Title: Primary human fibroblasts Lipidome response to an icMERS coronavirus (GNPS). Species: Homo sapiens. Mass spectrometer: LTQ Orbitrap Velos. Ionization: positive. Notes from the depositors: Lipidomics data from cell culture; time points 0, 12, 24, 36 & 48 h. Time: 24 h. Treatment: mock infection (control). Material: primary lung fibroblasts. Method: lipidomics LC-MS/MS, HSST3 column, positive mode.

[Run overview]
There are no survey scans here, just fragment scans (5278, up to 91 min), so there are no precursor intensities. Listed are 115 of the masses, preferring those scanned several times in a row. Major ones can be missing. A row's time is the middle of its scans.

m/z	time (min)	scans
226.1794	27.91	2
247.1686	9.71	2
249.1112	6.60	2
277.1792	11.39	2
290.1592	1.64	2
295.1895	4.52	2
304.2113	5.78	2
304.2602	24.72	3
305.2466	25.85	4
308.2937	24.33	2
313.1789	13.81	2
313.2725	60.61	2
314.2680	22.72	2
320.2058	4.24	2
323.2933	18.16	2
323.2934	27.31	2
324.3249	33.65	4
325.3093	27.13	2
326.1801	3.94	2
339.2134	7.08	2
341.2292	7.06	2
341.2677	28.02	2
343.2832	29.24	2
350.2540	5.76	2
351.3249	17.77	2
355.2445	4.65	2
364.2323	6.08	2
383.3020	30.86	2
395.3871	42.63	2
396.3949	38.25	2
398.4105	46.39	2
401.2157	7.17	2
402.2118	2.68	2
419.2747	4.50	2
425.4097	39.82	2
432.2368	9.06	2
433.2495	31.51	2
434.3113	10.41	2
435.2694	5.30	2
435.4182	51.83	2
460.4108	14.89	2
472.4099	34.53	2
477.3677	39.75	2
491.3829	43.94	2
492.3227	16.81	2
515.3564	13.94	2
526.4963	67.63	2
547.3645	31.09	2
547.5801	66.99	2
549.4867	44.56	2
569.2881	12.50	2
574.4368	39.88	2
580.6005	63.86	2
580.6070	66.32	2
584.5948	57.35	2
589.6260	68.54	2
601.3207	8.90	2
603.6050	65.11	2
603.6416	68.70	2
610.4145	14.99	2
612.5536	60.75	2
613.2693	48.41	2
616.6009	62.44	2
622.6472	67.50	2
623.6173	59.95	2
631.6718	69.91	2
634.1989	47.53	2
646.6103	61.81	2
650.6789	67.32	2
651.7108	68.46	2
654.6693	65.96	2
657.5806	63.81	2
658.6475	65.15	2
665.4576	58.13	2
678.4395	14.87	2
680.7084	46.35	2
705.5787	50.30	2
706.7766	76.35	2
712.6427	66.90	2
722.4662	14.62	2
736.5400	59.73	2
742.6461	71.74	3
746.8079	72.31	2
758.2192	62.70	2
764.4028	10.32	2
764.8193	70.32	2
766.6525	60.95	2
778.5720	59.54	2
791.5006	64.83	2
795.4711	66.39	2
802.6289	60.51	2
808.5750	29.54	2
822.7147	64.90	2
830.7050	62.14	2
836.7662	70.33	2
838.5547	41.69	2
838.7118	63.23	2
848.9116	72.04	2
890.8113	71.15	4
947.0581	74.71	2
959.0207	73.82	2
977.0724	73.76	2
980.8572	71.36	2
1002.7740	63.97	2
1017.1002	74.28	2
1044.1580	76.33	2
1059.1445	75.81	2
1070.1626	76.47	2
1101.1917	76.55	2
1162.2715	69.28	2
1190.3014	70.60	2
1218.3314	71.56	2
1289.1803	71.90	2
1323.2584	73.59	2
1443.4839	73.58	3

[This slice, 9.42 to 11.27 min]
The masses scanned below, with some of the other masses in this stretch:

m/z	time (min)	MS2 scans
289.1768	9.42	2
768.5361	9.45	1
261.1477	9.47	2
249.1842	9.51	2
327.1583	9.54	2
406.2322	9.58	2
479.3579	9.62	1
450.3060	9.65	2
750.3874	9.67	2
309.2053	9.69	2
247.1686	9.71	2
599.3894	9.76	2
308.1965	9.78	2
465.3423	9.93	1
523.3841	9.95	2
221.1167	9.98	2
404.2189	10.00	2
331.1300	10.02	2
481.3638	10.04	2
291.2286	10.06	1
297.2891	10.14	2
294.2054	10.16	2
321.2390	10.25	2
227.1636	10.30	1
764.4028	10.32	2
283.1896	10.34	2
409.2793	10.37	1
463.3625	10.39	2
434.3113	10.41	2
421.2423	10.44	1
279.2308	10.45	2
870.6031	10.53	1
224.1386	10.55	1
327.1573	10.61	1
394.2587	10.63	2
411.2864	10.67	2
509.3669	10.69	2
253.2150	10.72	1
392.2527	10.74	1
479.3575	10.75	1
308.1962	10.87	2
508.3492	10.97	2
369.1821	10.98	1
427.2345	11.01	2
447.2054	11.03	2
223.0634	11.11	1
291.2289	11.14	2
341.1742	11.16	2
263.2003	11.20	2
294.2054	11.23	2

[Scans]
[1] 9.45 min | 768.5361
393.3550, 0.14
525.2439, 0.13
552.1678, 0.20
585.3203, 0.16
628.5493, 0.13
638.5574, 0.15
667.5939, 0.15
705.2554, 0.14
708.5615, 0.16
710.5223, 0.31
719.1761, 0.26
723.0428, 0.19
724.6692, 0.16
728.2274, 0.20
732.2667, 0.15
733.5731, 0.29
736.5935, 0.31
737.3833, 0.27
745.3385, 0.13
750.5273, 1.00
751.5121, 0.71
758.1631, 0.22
Mass differences fit NH3 to 751.5121, H2O to 750.5273. No confident formula. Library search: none.

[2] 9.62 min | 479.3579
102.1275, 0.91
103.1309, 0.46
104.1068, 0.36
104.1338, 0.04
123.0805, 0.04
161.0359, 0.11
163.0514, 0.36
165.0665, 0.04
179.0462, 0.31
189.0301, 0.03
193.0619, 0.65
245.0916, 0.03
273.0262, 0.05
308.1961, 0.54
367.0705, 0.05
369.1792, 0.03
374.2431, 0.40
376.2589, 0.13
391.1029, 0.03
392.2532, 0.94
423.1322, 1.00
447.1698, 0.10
By mass alone: 104.1068 C5H14NO+, 102.1275 C6H16N+. Commonly read as 104.1068 (choline), though other structures fit. No confident formula. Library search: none.

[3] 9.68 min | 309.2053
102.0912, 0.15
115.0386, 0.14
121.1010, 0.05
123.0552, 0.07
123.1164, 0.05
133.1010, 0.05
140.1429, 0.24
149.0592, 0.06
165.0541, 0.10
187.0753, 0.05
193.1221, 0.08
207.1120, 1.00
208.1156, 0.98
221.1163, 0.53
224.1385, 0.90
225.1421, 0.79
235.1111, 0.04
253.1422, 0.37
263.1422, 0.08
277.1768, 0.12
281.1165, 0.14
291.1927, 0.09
Mass differences fit C4H8 to 253.1422. By mass alone: 140.1429 C9H18N+, 121.1010 C9H13+, 115.0386 C5H7O3+, 102.0912 C5H12NO+. No confident formula. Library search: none.

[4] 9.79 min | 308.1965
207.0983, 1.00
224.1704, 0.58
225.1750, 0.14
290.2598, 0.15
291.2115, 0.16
Composition C16H26N3O3+; not identified further. A better scan would help confirm this. Much of the strong signal is not assigned to this ion.

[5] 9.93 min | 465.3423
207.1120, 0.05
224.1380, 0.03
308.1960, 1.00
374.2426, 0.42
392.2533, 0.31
Tentative formulas, best first: C25H45N4O4+, score 0.46. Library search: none.

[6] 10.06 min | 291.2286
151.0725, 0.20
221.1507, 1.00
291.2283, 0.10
Tentative formulas, best first: C17H32NaO2+, score 0.10. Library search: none.

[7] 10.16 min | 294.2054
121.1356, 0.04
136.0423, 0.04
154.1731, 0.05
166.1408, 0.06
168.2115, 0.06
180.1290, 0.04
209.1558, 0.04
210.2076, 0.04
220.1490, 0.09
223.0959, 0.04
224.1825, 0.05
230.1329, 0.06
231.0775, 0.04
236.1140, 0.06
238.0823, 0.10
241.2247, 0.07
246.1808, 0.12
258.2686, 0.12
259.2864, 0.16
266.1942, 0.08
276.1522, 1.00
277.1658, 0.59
Tentative composition C17H28NO3+. Much of the strong signal is not assigned to this ion.

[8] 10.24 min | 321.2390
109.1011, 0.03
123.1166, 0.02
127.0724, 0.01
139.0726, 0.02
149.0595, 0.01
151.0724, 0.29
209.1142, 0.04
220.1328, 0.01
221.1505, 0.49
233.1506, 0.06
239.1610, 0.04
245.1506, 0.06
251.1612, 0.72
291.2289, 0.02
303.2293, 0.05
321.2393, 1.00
Tentative composition C18H34NaO3+. The call may need more than this one scan. Confidence 0.68.
Peak assignments: 151.0724 C7H12NaO2+; 209.1142 C10H18NaO3+; 221.1505 C12H22NaO2+; 233.1506 C13H22NaO2+; 239.1610 C12H24NaO3+; 251.1612 C13H24NaO3+; 303.2293 C18H32NaO2+; 321.2393 C18H34NaO3+ (precursor)

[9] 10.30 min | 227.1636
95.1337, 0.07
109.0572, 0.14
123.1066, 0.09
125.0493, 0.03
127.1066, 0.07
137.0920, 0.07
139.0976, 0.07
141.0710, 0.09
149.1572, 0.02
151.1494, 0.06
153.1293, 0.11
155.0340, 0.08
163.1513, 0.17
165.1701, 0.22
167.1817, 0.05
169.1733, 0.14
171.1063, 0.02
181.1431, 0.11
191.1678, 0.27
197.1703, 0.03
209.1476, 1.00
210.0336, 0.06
Composition C13H23O3+; not identified further. A better scan would help confirm this. Much of the strong signal is not assigned to this ion.

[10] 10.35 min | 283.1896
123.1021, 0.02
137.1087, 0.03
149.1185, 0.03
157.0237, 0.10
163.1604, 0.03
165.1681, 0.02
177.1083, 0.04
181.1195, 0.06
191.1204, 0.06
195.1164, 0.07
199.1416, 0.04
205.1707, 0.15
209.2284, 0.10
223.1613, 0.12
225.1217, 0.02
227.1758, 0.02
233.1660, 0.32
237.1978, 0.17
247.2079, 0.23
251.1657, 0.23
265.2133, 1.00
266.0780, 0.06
Tentative composition C16H27O4+. A better scan would help confirm this. Much of the strong signal is not assigned to this ion.

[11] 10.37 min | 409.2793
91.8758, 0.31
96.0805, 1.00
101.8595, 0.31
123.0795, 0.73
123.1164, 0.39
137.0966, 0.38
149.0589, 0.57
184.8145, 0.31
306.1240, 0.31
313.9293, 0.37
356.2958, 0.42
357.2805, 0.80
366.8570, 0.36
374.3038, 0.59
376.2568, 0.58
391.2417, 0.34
Tentative composition C21H37N4O4+. This ion alone may not settle the call.

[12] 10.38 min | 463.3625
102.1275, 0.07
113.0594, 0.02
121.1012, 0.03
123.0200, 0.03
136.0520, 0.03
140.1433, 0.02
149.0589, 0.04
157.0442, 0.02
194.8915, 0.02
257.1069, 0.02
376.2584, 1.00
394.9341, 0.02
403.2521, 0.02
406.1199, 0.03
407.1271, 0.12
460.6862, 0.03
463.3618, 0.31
By mass alone: 102.1275 C6H16N+. Tentative formulas, best first: C26H47N4O3+, score 0.15. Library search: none.

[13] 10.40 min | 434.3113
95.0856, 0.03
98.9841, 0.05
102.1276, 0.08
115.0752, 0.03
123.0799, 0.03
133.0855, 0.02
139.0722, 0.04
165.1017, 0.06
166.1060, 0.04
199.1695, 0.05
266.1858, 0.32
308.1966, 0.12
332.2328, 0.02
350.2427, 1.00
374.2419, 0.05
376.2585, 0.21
By mass alone: 102.1276 C6H16N+. No confident formula. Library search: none.

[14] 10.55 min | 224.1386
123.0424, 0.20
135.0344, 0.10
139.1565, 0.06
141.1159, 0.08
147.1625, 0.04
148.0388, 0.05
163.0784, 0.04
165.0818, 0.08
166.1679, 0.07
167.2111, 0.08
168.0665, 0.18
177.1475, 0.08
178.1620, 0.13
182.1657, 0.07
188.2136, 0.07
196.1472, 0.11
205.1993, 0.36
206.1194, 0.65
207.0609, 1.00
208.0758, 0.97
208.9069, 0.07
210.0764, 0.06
Composition C11H18N3O2+; not identified further. A better scan would help confirm this. Much of the strong signal is not assigned to this ion.

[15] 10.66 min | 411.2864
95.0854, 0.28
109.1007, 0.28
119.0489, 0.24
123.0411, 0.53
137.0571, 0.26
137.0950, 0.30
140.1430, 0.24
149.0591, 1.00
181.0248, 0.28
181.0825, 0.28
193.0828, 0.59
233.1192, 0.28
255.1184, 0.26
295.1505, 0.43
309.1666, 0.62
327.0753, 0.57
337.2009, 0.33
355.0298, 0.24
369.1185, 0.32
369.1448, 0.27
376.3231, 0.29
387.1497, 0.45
By mass alone: 140.1430 C9H18N+, 109.1007 C8H13+, 95.0854 C7H11+. No confident formula. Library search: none.

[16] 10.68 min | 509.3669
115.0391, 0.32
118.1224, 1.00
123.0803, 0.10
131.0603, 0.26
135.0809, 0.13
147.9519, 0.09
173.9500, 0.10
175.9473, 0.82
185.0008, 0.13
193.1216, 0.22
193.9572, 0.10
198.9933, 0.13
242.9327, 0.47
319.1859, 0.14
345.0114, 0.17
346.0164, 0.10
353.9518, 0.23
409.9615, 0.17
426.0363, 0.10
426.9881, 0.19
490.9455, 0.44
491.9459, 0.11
By mass alone: 135.0809 C9H11O+, 131.0603 C8H7N2+, 123.0803 C8H11O+, 118.1224 C6H16NO+, 115.0391 C5H7O3+. No confident formula. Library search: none.

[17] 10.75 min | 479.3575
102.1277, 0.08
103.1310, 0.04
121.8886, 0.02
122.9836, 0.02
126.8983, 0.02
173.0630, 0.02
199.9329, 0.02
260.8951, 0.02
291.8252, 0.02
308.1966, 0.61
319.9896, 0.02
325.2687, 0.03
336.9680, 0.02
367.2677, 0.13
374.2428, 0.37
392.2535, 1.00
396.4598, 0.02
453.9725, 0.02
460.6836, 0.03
By mass alone: 102.1277 C6H16N+. Tentative formulas, best first: C26H47N4O4+, score 0.22. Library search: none.

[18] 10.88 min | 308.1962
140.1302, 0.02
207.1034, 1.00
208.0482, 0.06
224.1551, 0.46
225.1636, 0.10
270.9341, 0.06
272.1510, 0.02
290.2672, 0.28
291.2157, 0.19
Tentative composition C16H26N3O3+. A better scan would help confirm this. Much of the strong signal is not assigned to this ion.

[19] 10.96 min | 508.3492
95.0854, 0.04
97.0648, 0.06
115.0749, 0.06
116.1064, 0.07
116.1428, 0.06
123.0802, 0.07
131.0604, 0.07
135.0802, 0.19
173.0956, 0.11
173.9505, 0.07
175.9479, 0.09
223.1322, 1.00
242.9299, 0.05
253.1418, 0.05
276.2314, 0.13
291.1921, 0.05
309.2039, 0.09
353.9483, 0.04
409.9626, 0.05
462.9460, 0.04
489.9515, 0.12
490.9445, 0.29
By mass alone: 135.0802 C9H11O+, 131.0604 C8H7N2+, 123.0802 C8H11O+, 116.1428 C7H18N+, 97.0648 C6H9O+. No confident formula. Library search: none.

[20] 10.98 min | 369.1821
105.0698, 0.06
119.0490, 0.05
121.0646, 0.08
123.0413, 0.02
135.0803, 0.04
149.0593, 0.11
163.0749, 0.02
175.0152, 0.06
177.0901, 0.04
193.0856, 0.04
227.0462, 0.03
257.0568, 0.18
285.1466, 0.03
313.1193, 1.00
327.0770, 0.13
Mass differences fit C4H8 to 313.1193. By mass alone: 121.0646 C8H9O+, 105.0698 C8H9+. Tentative formulas, best first: C19H30O5P+, score 0.34. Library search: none.

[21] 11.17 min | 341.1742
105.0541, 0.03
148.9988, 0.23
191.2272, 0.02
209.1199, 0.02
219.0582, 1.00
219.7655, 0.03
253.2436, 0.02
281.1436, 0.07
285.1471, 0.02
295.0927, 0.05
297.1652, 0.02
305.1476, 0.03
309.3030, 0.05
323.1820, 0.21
Composition C21H25O4+; not identified further. A better scan would help confirm this. Much of the strong signal is not assigned to this ion.

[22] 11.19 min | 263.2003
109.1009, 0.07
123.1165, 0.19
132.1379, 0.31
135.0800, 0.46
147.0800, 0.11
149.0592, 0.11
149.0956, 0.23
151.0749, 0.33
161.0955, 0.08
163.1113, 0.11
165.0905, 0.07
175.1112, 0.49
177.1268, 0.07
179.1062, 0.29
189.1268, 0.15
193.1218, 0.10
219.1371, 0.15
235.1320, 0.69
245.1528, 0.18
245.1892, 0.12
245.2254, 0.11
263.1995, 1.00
Tentative composition C17H27O2+. Confidence 0.89.
Peak assignments: 109.1009 C8H13+; 123.1165 C9H15+; 135.0800 C9H11O+; 147.0800 C10H11O+; 149.0592 C9H9O2+; 149.0956 C10H13O+; 151.0749 C9H11O2+; 161.0955 C11H13O+; 163.1113 C11H15O+; 165.0905 C10H13O2+; 175.1112 C12H15O+; 177.1268 C12H17O+; 179.1062 C11H15O2+; 189.1268 C13H17O+; 193.1218 C12H17O2+; 219.1371 C14H19O2+; 245.1892 C17H25O+; 263.1995 C17H27O2+ (precursor)

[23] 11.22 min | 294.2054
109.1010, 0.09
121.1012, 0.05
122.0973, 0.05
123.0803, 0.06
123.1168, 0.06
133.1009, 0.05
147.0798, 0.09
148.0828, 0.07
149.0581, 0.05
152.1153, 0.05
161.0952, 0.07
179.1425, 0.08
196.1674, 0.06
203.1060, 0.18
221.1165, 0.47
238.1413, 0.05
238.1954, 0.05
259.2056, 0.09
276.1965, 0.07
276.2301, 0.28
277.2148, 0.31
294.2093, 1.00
Mass differences fit H2O to 276.1965. By mass alone: 133.1009 C10H13+, 123.1168 C9H15+, 123.0803 C8H11O+, 121.1012 C9H13+, 109.1010 C8H13+. No confident formula. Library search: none.

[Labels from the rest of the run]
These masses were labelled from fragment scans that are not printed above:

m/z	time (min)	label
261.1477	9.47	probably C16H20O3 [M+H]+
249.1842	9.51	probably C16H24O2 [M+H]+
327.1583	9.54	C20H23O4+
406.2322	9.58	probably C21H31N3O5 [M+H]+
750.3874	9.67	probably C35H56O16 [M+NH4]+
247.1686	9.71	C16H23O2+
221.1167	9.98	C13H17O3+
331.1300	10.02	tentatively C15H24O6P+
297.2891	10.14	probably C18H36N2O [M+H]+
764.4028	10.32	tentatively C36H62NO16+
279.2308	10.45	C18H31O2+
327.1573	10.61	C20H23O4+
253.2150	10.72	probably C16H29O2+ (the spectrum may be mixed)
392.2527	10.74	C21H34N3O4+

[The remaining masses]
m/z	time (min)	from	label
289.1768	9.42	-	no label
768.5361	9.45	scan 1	no label
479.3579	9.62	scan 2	no label
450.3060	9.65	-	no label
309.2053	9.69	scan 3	no label
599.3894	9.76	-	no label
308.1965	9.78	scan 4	probably C16H26N3O3+ (the spectrum may be mixed)
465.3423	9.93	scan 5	no label
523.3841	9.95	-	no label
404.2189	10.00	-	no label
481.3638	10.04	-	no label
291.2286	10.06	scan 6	no label
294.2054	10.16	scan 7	tentatively C17H28NO3+ (the spectrum may be mixed)
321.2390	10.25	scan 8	tentatively C18H34NaO3+
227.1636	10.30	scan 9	probably C13H23O3+ (the spectrum may be mixed)
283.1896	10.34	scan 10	tentatively C16H27O4+ (the spectrum may be mixed)
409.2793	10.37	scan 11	tentatively C21H37N4O4+
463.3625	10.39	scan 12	no label
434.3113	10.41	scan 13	no label
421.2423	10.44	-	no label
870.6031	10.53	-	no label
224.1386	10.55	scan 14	probably C11H18N3O2+ (the spectrum may be mixed)
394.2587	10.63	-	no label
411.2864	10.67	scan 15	no label
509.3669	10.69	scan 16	no label
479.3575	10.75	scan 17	no label
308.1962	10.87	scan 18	tentatively C16H26N3O3+ (the spectrum may be mixed)
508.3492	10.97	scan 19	no label
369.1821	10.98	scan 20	no label
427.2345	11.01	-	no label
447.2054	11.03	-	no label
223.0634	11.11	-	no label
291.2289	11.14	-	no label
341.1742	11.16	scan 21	probably C21H25O4+ (the spectrum may be mixed)
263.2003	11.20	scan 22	tentatively C17H27O2+
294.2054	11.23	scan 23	no label